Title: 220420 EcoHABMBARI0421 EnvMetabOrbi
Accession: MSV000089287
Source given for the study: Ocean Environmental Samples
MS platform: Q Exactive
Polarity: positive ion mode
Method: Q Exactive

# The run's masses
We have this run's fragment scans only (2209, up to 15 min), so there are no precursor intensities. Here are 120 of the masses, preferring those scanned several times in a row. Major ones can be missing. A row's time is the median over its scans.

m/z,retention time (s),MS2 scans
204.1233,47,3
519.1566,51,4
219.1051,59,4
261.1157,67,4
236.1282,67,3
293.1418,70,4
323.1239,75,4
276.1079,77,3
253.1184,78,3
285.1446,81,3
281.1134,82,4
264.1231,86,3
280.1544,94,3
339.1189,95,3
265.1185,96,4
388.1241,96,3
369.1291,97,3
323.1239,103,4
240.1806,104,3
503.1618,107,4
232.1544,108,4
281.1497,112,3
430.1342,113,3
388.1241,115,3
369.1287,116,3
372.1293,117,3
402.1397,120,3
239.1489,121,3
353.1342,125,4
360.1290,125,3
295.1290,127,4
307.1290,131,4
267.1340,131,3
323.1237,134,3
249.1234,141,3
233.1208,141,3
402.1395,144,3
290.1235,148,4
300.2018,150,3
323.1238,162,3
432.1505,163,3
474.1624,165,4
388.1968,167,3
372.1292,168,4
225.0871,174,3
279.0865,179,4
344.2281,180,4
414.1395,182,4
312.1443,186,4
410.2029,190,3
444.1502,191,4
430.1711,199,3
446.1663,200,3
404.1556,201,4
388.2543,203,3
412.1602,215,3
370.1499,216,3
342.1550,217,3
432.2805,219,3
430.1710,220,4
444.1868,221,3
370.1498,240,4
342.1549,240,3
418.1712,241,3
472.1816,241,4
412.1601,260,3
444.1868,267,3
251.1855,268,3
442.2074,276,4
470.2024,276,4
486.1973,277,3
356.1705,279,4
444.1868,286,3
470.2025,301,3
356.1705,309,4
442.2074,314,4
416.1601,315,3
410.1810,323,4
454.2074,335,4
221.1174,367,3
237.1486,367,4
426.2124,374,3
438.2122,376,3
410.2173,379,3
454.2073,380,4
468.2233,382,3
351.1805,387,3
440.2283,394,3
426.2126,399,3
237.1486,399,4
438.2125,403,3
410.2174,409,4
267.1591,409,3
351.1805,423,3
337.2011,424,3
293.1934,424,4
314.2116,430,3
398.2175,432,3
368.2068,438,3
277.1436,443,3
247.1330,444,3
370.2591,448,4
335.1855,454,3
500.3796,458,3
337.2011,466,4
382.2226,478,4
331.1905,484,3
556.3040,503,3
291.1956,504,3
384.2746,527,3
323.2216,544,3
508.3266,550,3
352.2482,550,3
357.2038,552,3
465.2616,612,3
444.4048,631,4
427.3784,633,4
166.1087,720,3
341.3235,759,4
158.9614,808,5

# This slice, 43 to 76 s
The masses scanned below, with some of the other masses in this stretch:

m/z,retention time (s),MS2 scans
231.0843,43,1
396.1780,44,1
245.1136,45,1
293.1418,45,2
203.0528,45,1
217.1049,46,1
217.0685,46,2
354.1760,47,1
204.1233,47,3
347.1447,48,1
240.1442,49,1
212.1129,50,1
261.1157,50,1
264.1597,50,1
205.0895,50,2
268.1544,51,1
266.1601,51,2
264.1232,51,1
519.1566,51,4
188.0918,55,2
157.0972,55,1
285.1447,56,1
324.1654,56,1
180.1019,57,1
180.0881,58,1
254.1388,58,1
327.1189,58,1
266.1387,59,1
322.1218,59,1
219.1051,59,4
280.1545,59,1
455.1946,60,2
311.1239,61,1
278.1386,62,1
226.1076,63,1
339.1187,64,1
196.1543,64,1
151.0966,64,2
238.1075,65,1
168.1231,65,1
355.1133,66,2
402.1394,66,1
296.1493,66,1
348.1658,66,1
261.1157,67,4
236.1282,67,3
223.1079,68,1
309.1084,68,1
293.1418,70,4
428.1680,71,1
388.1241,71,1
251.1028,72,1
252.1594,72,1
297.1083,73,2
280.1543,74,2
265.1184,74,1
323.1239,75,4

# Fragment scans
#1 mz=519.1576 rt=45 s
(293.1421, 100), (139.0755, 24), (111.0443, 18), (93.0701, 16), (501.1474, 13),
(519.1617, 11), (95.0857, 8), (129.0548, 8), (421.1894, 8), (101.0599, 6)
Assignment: Formula candidates: C28H27N2O6S+, score 0.23. Neutral losses: H2O to 501.1474. Small ions: 139.0755 C8H11O2+, 129.0548 C6H9O3+, 111.0443 C6H7O2+, 101.0599 C5H9O2+, 95.0857 C7H11+, 93.0701 C7H9+.

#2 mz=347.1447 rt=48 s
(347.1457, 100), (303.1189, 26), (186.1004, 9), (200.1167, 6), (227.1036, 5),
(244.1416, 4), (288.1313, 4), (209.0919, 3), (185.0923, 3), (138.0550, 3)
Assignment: Likely Porphyra-334, COC1=C(NC(C(=O)O)C(C)O)CC(O)(CO)CC1=NCC(=O)O (C14H22N2O8, [M+H]+). (p = 0.76). Class: Carboxylic acids and derivatives.
Peak formulas, by exact mass:
- 138.0550 = C7H8NO2+
- 185.0923 = C8H13N2O3+
- 209.0919 = C10H13N2O3+
- 227.1036 = C10H15N2O4+
- 288.1313 = C12H20N2O6+•
- 303.1189 = C12H19N2O7+ (loss of C2H4O)
- 347.1457 = C14H23N2O8+ (precursor)
Candidates for C14H22N2O8 [M+H]+, with the chance of each:
- Porphyra-334, COC1=C(NC(C(=O)O)C(C)O)CC(O)(CO)CC1=NCC(=O)O (0.76)
- not listed (0.24)

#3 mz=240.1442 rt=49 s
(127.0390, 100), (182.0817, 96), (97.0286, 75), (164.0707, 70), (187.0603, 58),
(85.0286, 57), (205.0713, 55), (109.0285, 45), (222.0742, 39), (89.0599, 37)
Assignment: Best ion formula, uncertain: C9H22NO6+. This spectrum alone may not be enough to confirm it.

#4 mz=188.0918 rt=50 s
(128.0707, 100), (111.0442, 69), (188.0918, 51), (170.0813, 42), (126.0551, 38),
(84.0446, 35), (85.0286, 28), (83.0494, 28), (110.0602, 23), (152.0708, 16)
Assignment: Ion formula C8H14NO4+; adduct and structure open. (p = 1.00).
Peak formulas, by exact mass:
- 83.0494 = C5H7O+
- 84.0446 = C4H6NO+
- 85.0286 = C4H5O2+
- 110.0602 = C6H8NO+ (loss of C2H6O3)
- 111.0442 = C6H7O2+ (loss of C2H7NO2)
- 126.0551 = C6H8NO2+ (loss of C2H6O2)
- 128.0707 = C6H10NO2+ (loss of C2H4O2)
- 152.0708 = C8H10NO2+ (loss of 2 H2O)
- 170.0813 = C8H12NO3+ (loss of H2O)
- 188.0918 = C8H14NO4+ (precursor)

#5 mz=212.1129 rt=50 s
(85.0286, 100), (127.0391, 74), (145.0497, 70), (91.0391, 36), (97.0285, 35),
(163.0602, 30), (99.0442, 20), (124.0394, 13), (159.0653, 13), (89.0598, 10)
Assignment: Likely formula C7H14O6 ([M+NH4]+, ion C7H18NO6+). (p = 0.96). Class: Organooxygen compounds.
Peak formulas, by exact mass:
- 85.0286 = C4H5O2+
- 89.0598 = C4H9O2+
- 91.0391 = C3H7O3+
- 97.0285 = C5H5O2+
- 99.0442 = C5H7O2+
- 127.0391 = C6H7O3+
- 145.0497 = C6H9O4+
- 159.0653 = C7H11O4+ (loss of 2 H2O + NH3)
- 163.0602 = C6H11O5+
Candidates for C7H14O6 [M+NH4]+, with the chance of each:
- Methyl beta-galactoside, COC1OC(CO)C(O)C(O)C1O (0.49)
- 1-(5-hydroxy-4-methoxy-1,3-dioxan-2-yl)ethane-1,2-diol, COC1OC(C(O)CO)OCC1O (0.11)
- not listed (0.40)

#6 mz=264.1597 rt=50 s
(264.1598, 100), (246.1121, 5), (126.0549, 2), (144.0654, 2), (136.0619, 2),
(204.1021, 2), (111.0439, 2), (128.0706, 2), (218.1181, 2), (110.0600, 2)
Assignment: Best ion formula, uncertain: C15H22NO3+. (p = 0.64).
Peak formulas, by exact mass:
- 110.0600 = C6H8NO+
- 111.0439 = C6H7O2+
- 126.0549 = C6H8NO2+
- 128.0706 = C6H10NO2+
- 144.0654 = C6H10NO3+
- 204.1021 = C12H14NO2+ (loss of C3H8O)
- 218.1181 = C13H16NO2+ (loss of C2H6O)
- 264.1598 = C15H22NO3+ (precursor)

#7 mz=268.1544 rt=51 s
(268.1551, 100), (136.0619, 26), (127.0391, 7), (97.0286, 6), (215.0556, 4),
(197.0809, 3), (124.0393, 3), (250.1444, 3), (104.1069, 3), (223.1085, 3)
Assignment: Ion formula C14H22NO4+; adduct and structure open. This ion alone may not settle the call.

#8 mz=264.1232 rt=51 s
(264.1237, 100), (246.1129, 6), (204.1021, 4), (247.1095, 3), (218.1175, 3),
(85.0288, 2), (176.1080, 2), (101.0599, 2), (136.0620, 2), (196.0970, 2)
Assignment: Ion formula C14H18NO4+; adduct and structure open. (p = 0.94).
Peak formulas, by exact mass:
- 85.0288 = C4H5O2+
- 101.0599 = C5H9O2+
- 176.1080 = C11H14NO+ (loss of C3H4O3)
- 196.0970 = C10H14NO3+ (loss of C4H4O)
- 204.1021 = C12H14NO2+ (loss of C2H4O2)
- 218.1175 = C13H16NO2+ (loss of CH2O2)
- 246.1129 = C14H16NO3+ (loss of H2O)
- 264.1237 = C14H18NO4+ (precursor)

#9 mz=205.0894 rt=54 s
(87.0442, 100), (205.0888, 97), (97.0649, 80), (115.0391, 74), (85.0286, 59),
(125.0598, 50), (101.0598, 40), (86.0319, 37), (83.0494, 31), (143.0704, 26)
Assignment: Formula candidates: C9H17O3S+, score 0.72. If C9H17O3S+: peaks explained: 143.0704 C7H11O3+, 125.0598 C7H9O2+, 115.0391 C5H7O3+, 101.0598 C5H9O2+, 97.0649 C6H9O+, 87.0442 C4H7O2+, 85.0286 C4H5O2+, 83.0494 C5H7O+.

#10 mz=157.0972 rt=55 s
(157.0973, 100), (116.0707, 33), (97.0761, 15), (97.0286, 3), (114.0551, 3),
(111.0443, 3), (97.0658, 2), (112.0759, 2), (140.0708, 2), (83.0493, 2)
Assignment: Ion formula C7H13N2O2+; adduct and structure open. (p = 1.00).
Peak formulas, by exact mass:
- 83.0493 = C5H7O+ (loss of C2H6N2O)
- 97.0286 = C5H5O2+ (loss of C2H8N2)
- 97.0658 = C6H9O+ (loss of CH4N2O)
- 97.0761 = C5H9N2+ (loss of C2H4O2)
- 111.0443 = C6H7O2+ (loss of CH6N2)
- 112.0759 = C6H10NO+ (loss of CH3NO)
- 114.0551 = C5H8NO2+ (loss of C2H5N)
- 116.0707 = C5H10NO2+ (loss of C2H3N)
- 140.0708 = C7H10NO2+ (loss of NH3)
- 157.0973 = C7H13N2O2+ (precursor)

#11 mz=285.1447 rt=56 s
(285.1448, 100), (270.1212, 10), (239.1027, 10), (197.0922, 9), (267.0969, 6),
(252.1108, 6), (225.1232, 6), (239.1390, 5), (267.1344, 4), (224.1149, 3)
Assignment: Likely formula C13H20N2O5 ([M+H]+, ion C13H21N2O5+). (p = 0.95).
Peak formulas, by exact mass:
- 197.0922 = C9H13N2O3+ (loss of C4H8O2)
- 224.1149 = C11H16N2O3+•
- 225.1232 = C11H17N2O3+ (loss of C2H4O2)
- 239.1027 = C11H15N2O4+ (loss of C2H6O)
- 239.1390 = C12H19N2O3+ (loss of CH2O2)
- 252.1108 = C12H16N2O4+•
- 267.1344 = C13H19N2O4+ (loss of H2O)
- 270.1212 = C12H18N2O5+•
- 285.1448 = C13H21N2O5+ (precursor)
Candidates for C13H20N2O5 [M+H]+, with the chance of each:
- Palythene, CC=CN=C1CC(O)(CO)CC(NCC(=O)O)=C1OC (0.44)
- not listed (0.56)

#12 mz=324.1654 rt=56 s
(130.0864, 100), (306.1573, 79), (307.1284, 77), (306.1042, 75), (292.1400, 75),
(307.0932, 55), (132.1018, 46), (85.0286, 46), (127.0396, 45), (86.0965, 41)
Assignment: Likely formula C13H25NO8 ([M+H]+, ion C13H26NO8+). This scan alone may not settle the call. (p = 0.89).
Peak formulas, by exact mass:
- 85.0286 = C4H5O2+
- 86.0965 = C5H12N+
- 127.0396 = C6H7O3+
- 130.0864 = C6H12NO2+
- 132.1018 = C6H14NO2+
- 292.1400 = C12H22NO7+ (loss of CH4O)

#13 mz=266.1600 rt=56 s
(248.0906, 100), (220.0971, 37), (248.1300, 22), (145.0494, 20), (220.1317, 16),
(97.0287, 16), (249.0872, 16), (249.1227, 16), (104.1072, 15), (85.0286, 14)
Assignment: Best ion formula, uncertain: C11H24NO6+. This scan alone may not settle the call.

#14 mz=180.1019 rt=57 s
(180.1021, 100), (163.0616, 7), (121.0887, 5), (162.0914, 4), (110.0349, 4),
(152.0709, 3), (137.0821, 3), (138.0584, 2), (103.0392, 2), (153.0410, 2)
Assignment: Likely formula C10H13NO2 ([M+H]+, ion C10H14NO2+).

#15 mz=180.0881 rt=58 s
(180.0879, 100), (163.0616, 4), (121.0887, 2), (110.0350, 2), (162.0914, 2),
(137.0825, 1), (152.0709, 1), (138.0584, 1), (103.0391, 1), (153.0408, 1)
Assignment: Likely formula C7H9N5O ([M+H]+, ion C7H10N5O+).

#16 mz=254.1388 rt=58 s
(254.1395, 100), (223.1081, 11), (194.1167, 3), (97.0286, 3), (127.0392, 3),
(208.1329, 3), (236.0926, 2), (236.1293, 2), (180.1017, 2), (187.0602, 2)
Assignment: Ion formula C13H20NO4+; adduct and structure open. This ion alone may not settle the call.

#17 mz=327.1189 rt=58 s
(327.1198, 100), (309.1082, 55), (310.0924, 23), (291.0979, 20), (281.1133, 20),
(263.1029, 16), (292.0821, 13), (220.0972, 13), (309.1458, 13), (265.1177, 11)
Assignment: Ion formula C14H19N2O7+; adduct and structure open. (p = 0.92).
Peak formulas, by exact mass:
- 220.0972 = C12H14NO3+
- 263.1029 = C13H15N2O4+ (loss of CH2O2 + H2O)
- 265.1177 = C13H17N2O4+ (loss of CH2O3)
- 281.1133 = C13H17N2O5+ (loss of CH2O2)
- 291.0979 = C14H15N2O5+ (loss of 2 H2O)
- 292.0821 = C14H14NO6+ (loss of H2O + NH3)
- 309.1082 = C14H17N2O6+ (loss of H2O)
- 310.0924 = C14H16NO7+ (loss of NH3)
- 327.1198 = C14H19N2O7+ (precursor)

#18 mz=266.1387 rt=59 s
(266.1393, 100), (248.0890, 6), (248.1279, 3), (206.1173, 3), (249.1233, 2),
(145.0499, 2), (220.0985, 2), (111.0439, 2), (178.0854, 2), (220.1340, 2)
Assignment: Ion formula C14H20NO4+; adduct and structure open. (p = 1.00).
Peak formulas, by exact mass:
- 111.0439 = C6H7O2+
- 145.0499 = C6H9O4+
- 206.1173 = C12H16NO2+ (loss of C2H4O2)
- 220.1340 = C13H18NO2+ (loss of CH2O2)
- 248.1279 = C14H18NO3+ (loss of H2O)
- 266.1393 = C14H20NO4+ (precursor)

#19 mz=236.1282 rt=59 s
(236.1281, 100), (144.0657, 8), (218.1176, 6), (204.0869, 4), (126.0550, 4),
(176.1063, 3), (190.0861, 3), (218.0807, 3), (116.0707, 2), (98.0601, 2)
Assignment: Ion formula C13H18NO3+; adduct and structure open. (p = 0.99).
Peak formulas, by exact mass:
- 98.0601 = C5H8NO+
- 116.0707 = C5H10NO2+
- 126.0550 = C6H8NO2+
- 144.0657 = C6H10NO3+ (loss of C7H8)
- 176.1063 = C11H14NO+ (loss of C2H4O2)
- 190.0861 = C11H12NO2+ (loss of C2H6O)
- 218.1176 = C13H16NO2+ (loss of H2O)
- 236.1281 = C13H18NO3+ (precursor)

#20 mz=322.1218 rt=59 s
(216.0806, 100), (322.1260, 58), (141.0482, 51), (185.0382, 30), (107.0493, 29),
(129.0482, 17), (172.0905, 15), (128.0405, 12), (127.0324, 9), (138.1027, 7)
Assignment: Formula candidates: C15H20N3O3S+, score 0.78. If right, neutral C15H19N3O3S, [M+H]+. If C15H20N3O3S+: assigned ions: 216.0806 C8H14N3O2S+, 185.0382 C7H9N2O2S+, 172.0905 C7H14N3S+, 141.0482 C6H9N2S+, 138.1027 C7H12N3+, 129.0482 C5H9N2S+, 127.0324 C5H7N2S+, 107.0493 C7H7O+.

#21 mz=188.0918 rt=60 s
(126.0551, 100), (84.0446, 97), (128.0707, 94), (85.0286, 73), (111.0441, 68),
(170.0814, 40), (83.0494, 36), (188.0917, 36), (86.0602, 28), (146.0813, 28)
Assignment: Ion formula C8H14NO4+; adduct and structure open. (p = 1.00). Class: Organooxygen compounds.
Peak formulas, by exact mass:
- 83.0494 = C5H7O+
- 84.0446 = C4H6NO+
- 85.0286 = C4H5O2+
- 86.0602 = C4H8NO+
- 111.0441 = C6H7O2+ (loss of C2H7NO2)
- 126.0551 = C6H8NO2+ (loss of C2H6O2)
- 128.0707 = C6H10NO2+ (loss of C2H4O2)
- 146.0813 = C6H12NO3+ (loss of C2H2O)
- 170.0814 = C8H12NO3+ (loss of H2O)
- 188.0917 = C8H14NO4+ (precursor)

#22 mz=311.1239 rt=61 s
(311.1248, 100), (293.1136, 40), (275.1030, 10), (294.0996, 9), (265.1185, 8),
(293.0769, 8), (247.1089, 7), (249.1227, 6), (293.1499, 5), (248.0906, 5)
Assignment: Likely formula C14H18N2O6 ([M+H]+, ion C14H19N2O6+). (p = 0.87).
Peak formulas, by exact mass:
- 247.1089 = C13H15N2O3+ (loss of CH2O2 + H2O)
- 249.1227 = C13H17N2O3+ (loss of CH2O3)
- 265.1185 = C13H17N2O4+ (loss of CH2O2)
- 275.1030 = C14H15N2O4+ (loss of 2 H2O)
- 293.1136 = C14H17N2O5+ (loss of H2O)
- 311.1248 = C14H19N2O6+ (precursor)

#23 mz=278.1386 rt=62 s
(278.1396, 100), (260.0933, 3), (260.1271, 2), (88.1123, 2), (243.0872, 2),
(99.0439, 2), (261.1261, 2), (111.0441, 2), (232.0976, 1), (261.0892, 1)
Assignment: Likely formula C15H19NO4 ([M+H]+, ion C15H20NO4+). (p = 0.71).
Peak formulas, by exact mass:
- 88.1123 = C5H14N+
- 99.0439 = C5H7O2+
- 111.0441 = C6H7O2+
- 232.0976 = C13H14NO3+ (loss of C2H6O)
- 278.1396 = C15H20NO4+ (precursor)

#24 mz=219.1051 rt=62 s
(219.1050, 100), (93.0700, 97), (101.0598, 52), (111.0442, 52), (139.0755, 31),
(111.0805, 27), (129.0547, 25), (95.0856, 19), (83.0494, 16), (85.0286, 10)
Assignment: Best ion formula, uncertain: C10H19O3S+. This spectrum alone may not be enough to confirm it. (p = 0.73).
Peak formulas, by exact mass:
- 83.0494 = C5H7O+
- 85.0286 = C4H5O2+
- 93.0700 = C7H9+
- 95.0856 = C7H11+
- 101.0598 = C5H9O2+
- 111.0442 = C6H7O2+
- 111.0805 = C7H11O+
- 129.0547 = C6H9O3+ (loss of C4H10S)
- 139.0755 = C8H11O2+
- 219.1050 = C10H19O3S+ (precursor)

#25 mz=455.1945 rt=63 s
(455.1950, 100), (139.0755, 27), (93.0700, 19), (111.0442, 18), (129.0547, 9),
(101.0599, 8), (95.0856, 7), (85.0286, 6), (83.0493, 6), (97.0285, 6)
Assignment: Formula candidates: C19H35O10S+, score 0.20. Small ions: 139.0755 C8H11O2+, 129.0547 C6H9O3+, 111.0442 C6H7O2+, 101.0599 C5H9O2+, 97.0285 C5H5O2+, 95.0856 C7H11+, 93.0700 C7H9+, 85.0286 C4H5O2+, 83.0493 C5H7O+.

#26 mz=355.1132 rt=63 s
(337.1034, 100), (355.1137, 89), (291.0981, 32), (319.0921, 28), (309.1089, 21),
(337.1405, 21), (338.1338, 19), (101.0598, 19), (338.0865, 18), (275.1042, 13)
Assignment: Likely formula C15H18N2O8 ([M+H]+, ion C15H19N2O8+). (p = 0.85).
Peak formulas, by exact mass:
- 101.0598 = C5H9O2+
- 291.0981 = C14H15N2O5+ (loss of CH2O2 + H2O)
- 309.1089 = C14H17N2O6+ (loss of CH2O2)
- 319.0921 = C15H15N2O6+ (loss of 2 H2O)
- 337.1034 = C15H17N2O7+ (loss of H2O)
- 338.0865 = C15H16NO8+ (loss of NH3)
- 355.1137 = C15H19N2O8+ (precursor)

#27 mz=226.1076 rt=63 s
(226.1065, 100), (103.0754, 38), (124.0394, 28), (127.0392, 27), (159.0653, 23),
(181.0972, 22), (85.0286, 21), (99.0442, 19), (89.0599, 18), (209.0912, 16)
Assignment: C11H16NO4+ fits the precursor's mass; [M+H]+ of C11H15NO4. Structure not assigned.
Peak formulas, by exact mass:
- 85.0286 = C4H5O2+
- 89.0599 = C4H9O2+
- 99.0442 = C5H7O2+
- 103.0754 = C5H11O2+
- 124.0394 = C6H6NO2+
- 127.0392 = C6H7O3+ (loss of C5H9NO)
- 159.0653 = C7H11O4+ (loss of C4H5N)
- 226.1065 = C11H16NO4+ (precursor)

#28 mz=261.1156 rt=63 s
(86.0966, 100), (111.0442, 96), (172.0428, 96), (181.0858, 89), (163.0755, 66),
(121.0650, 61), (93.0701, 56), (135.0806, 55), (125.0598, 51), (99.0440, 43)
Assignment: Small ions: 125.0598 C7H9O2+, 111.0442 C6H7O2+, 99.0440 C5H7O2+, 93.0701 C7H9+.

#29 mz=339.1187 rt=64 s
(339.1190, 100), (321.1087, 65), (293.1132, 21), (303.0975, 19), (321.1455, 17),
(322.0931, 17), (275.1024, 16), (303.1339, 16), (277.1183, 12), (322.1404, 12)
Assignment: Likely formula C15H18N2O7 ([M+H]+, ion C15H19N2O7+). (p = 0.86).
Peak formulas, by exact mass:
- 275.1024 = C14H15N2O4+ (loss of CH2O2 + H2O)
- 277.1183 = C14H17N2O4+ (loss of CH2O3)
- 293.1132 = C14H17N2O5+ (loss of CH2O2)
- 303.0975 = C15H15N2O5+ (loss of 2 H2O)
- 321.1087 = C15H17N2O6+ (loss of H2O)
- 322.0931 = C15H16NO7+ (loss of NH3)
- 339.1190 = C15H19N2O7+ (precursor)

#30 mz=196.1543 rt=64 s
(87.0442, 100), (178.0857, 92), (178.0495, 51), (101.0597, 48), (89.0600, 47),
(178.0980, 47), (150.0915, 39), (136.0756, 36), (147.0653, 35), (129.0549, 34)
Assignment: Best ion formula, uncertain: C8H22NO4+.

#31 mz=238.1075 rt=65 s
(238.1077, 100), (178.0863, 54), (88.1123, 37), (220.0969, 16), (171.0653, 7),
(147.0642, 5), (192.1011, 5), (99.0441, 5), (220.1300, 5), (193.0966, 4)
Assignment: Ion formula C12H16NO4+; adduct and structure open. (p = 0.99).
Peak formulas, by exact mass:
- 99.0441 = C5H7O2+
- 171.0653 = C8H11O4+ (loss of C4H5N)
- 178.0863 = C10H12NO2+ (loss of C2H4O2)
- 220.0969 = C12H14NO3+ (loss of H2O)
- 238.1077 = C12H16NO4+ (precursor)

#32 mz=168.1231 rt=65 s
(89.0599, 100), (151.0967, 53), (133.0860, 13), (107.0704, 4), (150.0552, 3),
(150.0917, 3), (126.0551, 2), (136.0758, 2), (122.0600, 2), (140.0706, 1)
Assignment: Likely Triethylene glycol, OCCOCCOCCO (C6H14O4, [M+NH4]+). (p = 0.81).
Peak formulas, by exact mass:
- 89.0599 = C4H9O2+
- 107.0704 = C4H11O3+ (loss of C2H7NO)
- 133.0860 = C6H13O3+ (loss of H2O + NH3)
- 151.0967 = C6H15O4+ (loss of NH3)
Candidates for C6H14O4 [M+NH4]+, with the chance of each:
- Triethylene glycol, OCCOCCOCCO (0.81)
- not listed (0.19)

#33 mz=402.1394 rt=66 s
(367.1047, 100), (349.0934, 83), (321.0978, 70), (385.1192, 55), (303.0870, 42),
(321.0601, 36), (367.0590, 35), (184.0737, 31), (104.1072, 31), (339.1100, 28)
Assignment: Small ions: 104.1072 C5H14NO+.

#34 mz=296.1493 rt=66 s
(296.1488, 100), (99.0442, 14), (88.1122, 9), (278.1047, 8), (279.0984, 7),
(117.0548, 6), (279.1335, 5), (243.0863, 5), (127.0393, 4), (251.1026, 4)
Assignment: Ion formula C15H22NO5+; adduct and structure open. This ion alone may not settle the call. (p = 0.96).
Peak formulas, by exact mass:
- 88.1122 = C5H14N+
- 99.0442 = C5H7O2+
- 117.0548 = C5H9O3+
- 127.0393 = C6H7O3+
- 296.1488 = C15H22NO5+ (precursor)

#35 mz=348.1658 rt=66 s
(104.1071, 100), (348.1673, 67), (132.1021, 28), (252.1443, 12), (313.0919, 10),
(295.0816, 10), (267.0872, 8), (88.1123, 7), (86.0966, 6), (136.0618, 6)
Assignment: Best ion formula, uncertain: C15H26NO8+. This ion alone may not settle the call. (p = 0.54).
Peak formulas, by exact mass:
- 86.0966 = C5H12N+
- 88.1123 = C5H14N+
- 104.1071 = C5H14NO+
- 132.1021 = C6H14NO2+
- 252.1443 = C10H22NO6+ (loss of C5H4O2)
- 267.0872 = C13H15O6+
- 348.1673 = C15H26NO8+ (precursor)

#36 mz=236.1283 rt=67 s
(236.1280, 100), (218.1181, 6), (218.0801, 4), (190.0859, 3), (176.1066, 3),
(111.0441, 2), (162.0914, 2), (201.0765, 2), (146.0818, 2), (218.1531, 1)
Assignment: Ion formula C13H18NO3+; adduct and structure open. (p = 1.00).
Peak formulas, by exact mass:
- 111.0441 = C6H7O2+
- 146.0818 = C6H12NO3+ (loss of C7H6)
- 162.0914 = C10H12NO+ (loss of C3H6O2)
- 176.1066 = C11H14NO+ (loss of C2H4O2)
- 190.0859 = C11H12NO2+ (loss of C2H6O)
- 218.1181 = C13H16NO2+ (loss of H2O)
- 236.1280 = C13H18NO3+ (precursor)

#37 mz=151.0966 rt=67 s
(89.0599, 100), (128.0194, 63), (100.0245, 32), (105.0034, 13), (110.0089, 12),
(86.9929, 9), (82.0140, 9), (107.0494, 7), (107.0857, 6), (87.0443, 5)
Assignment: Appears at about the same time as scan 32, and together they fit one molecule, C6H14O4, as [M+NH4]+ there and [M+H]+ here. Likely Triethylene glycol, OCCOCCOCCO (C6H14O4, [M+H]+).

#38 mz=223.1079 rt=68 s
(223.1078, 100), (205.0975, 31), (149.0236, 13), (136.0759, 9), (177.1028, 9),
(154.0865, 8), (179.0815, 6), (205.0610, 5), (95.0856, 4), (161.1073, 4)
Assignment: Ion formula C11H15N2O3+; adduct and structure open. (p = 1.00).
Peak formulas, by exact mass:
- 95.0856 = C7H11+
- 136.0759 = C8H10NO+ (loss of C3H5NO2)
- 149.0236 = C8H5O3+ (loss of C3H10N2)
- 154.0865 = C8H12NO2+ (loss of C3H3NO)
- 161.1073 = C10H13N2+ (loss of CH2O3)
- 177.1028 = C10H13N2O+ (loss of CH2O2)
- 179.0815 = C9H11N2O2+ (loss of C2H4O)
- 205.0975 = C11H13N2O2+ (loss of H2O)
- 223.1078 = C11H15N2O3+ (precursor)

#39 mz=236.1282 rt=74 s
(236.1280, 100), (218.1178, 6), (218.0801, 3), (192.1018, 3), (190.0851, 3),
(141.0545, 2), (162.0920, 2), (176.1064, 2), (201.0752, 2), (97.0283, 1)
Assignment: Ion formula C13H18NO3+; adduct and structure open. (p = 0.99).
Peak formulas, by exact mass:
- 97.0283 = C5H5O2+
- 141.0545 = C7H9O3+ (loss of C6H9N)
- 162.0920 = C10H12NO+ (loss of C3H6O2)
- 176.1064 = C11H14NO+ (loss of C2H4O2)
- 192.1018 = C11H14NO2+ (loss of C2H4O)
- 218.1178 = C13H16NO2+ (loss of H2O)
- 236.1280 = C13H18NO3+ (precursor)

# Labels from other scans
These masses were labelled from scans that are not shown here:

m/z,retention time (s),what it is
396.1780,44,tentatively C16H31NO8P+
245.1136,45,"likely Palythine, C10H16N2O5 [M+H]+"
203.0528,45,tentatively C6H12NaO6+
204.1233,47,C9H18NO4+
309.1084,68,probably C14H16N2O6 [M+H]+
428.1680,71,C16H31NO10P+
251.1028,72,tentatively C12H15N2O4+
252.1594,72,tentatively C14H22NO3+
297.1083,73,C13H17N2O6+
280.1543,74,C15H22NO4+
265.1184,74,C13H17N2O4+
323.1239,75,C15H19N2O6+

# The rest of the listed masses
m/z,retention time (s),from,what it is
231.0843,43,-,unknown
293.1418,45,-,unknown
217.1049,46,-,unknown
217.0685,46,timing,probably [M+Na]+ of the molecule that gives 212.1129 (C7H14O6)
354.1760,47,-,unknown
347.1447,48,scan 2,"likely Porphyra-334, C14H22N2O8 [M+H]+"
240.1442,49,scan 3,tentatively C9H22NO6+
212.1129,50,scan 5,probably C7H14O6 [M+NH4]+
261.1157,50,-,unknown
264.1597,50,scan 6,tentatively C15H22NO3+
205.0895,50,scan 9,unknown
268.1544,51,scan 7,probably C14H22NO4+
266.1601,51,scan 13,tentatively C11H24NO6+
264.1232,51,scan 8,C14H18NO4+
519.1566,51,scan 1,unknown
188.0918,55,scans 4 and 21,C8H14NO4+
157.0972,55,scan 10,C7H13N2O2+
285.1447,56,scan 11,probably C13H20N2O5 [M+H]+
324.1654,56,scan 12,probably C13H25NO8 [M+H]+
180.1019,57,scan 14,probably C10H13NO2 [M+H]+
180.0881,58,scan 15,probably C7H9N5O [M+H]+
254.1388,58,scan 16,probably C13H20NO4+
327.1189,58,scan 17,C14H19N2O7+
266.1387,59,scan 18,C14H20NO4+
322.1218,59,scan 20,unknown
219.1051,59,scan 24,tentatively C10H19O3S+
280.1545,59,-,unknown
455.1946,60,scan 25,unknown
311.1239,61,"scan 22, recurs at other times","probably C14H18N2O6 [M+H]+ (perhaps background, or a peak's tail)"
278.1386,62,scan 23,probably C15H19NO4 [M+H]+
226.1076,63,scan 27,probably C11H15NO4 [M+H]+
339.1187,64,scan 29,probably C15H18N2O7 [M+H]+
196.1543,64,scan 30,tentatively C8H22NO4+
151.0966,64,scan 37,"likely Triethylene glycol, C6H14O4 [M+H]+, usually a lab contaminant"
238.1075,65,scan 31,C12H16NO4+
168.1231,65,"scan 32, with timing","probably [M+NH4]+ of the molecule that gives 151.0966 (likely Triethylene glycol), usually a lab contaminant"
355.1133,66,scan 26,probably C15H18N2O8 [M+H]+
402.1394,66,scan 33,unknown
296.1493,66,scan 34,probably C15H22NO5+
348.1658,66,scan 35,tentatively C15H26NO8+
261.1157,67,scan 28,unknown
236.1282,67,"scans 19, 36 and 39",C13H18NO3+
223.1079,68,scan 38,C11H15N2O3+
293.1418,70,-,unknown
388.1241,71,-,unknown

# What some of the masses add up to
- At 50 s, 2 masses probably come from one molecule, C7H14O6: 212.1129 [M+NH4]+ and 217.0685 [M+Na]+.
- At 64 s, 2 masses probably come from one molecule, likely Triethylene glycol (C6H14O4), usually a lab contaminant: 151.0966 [M+H]+ and 168.1231 [M+NH4]+.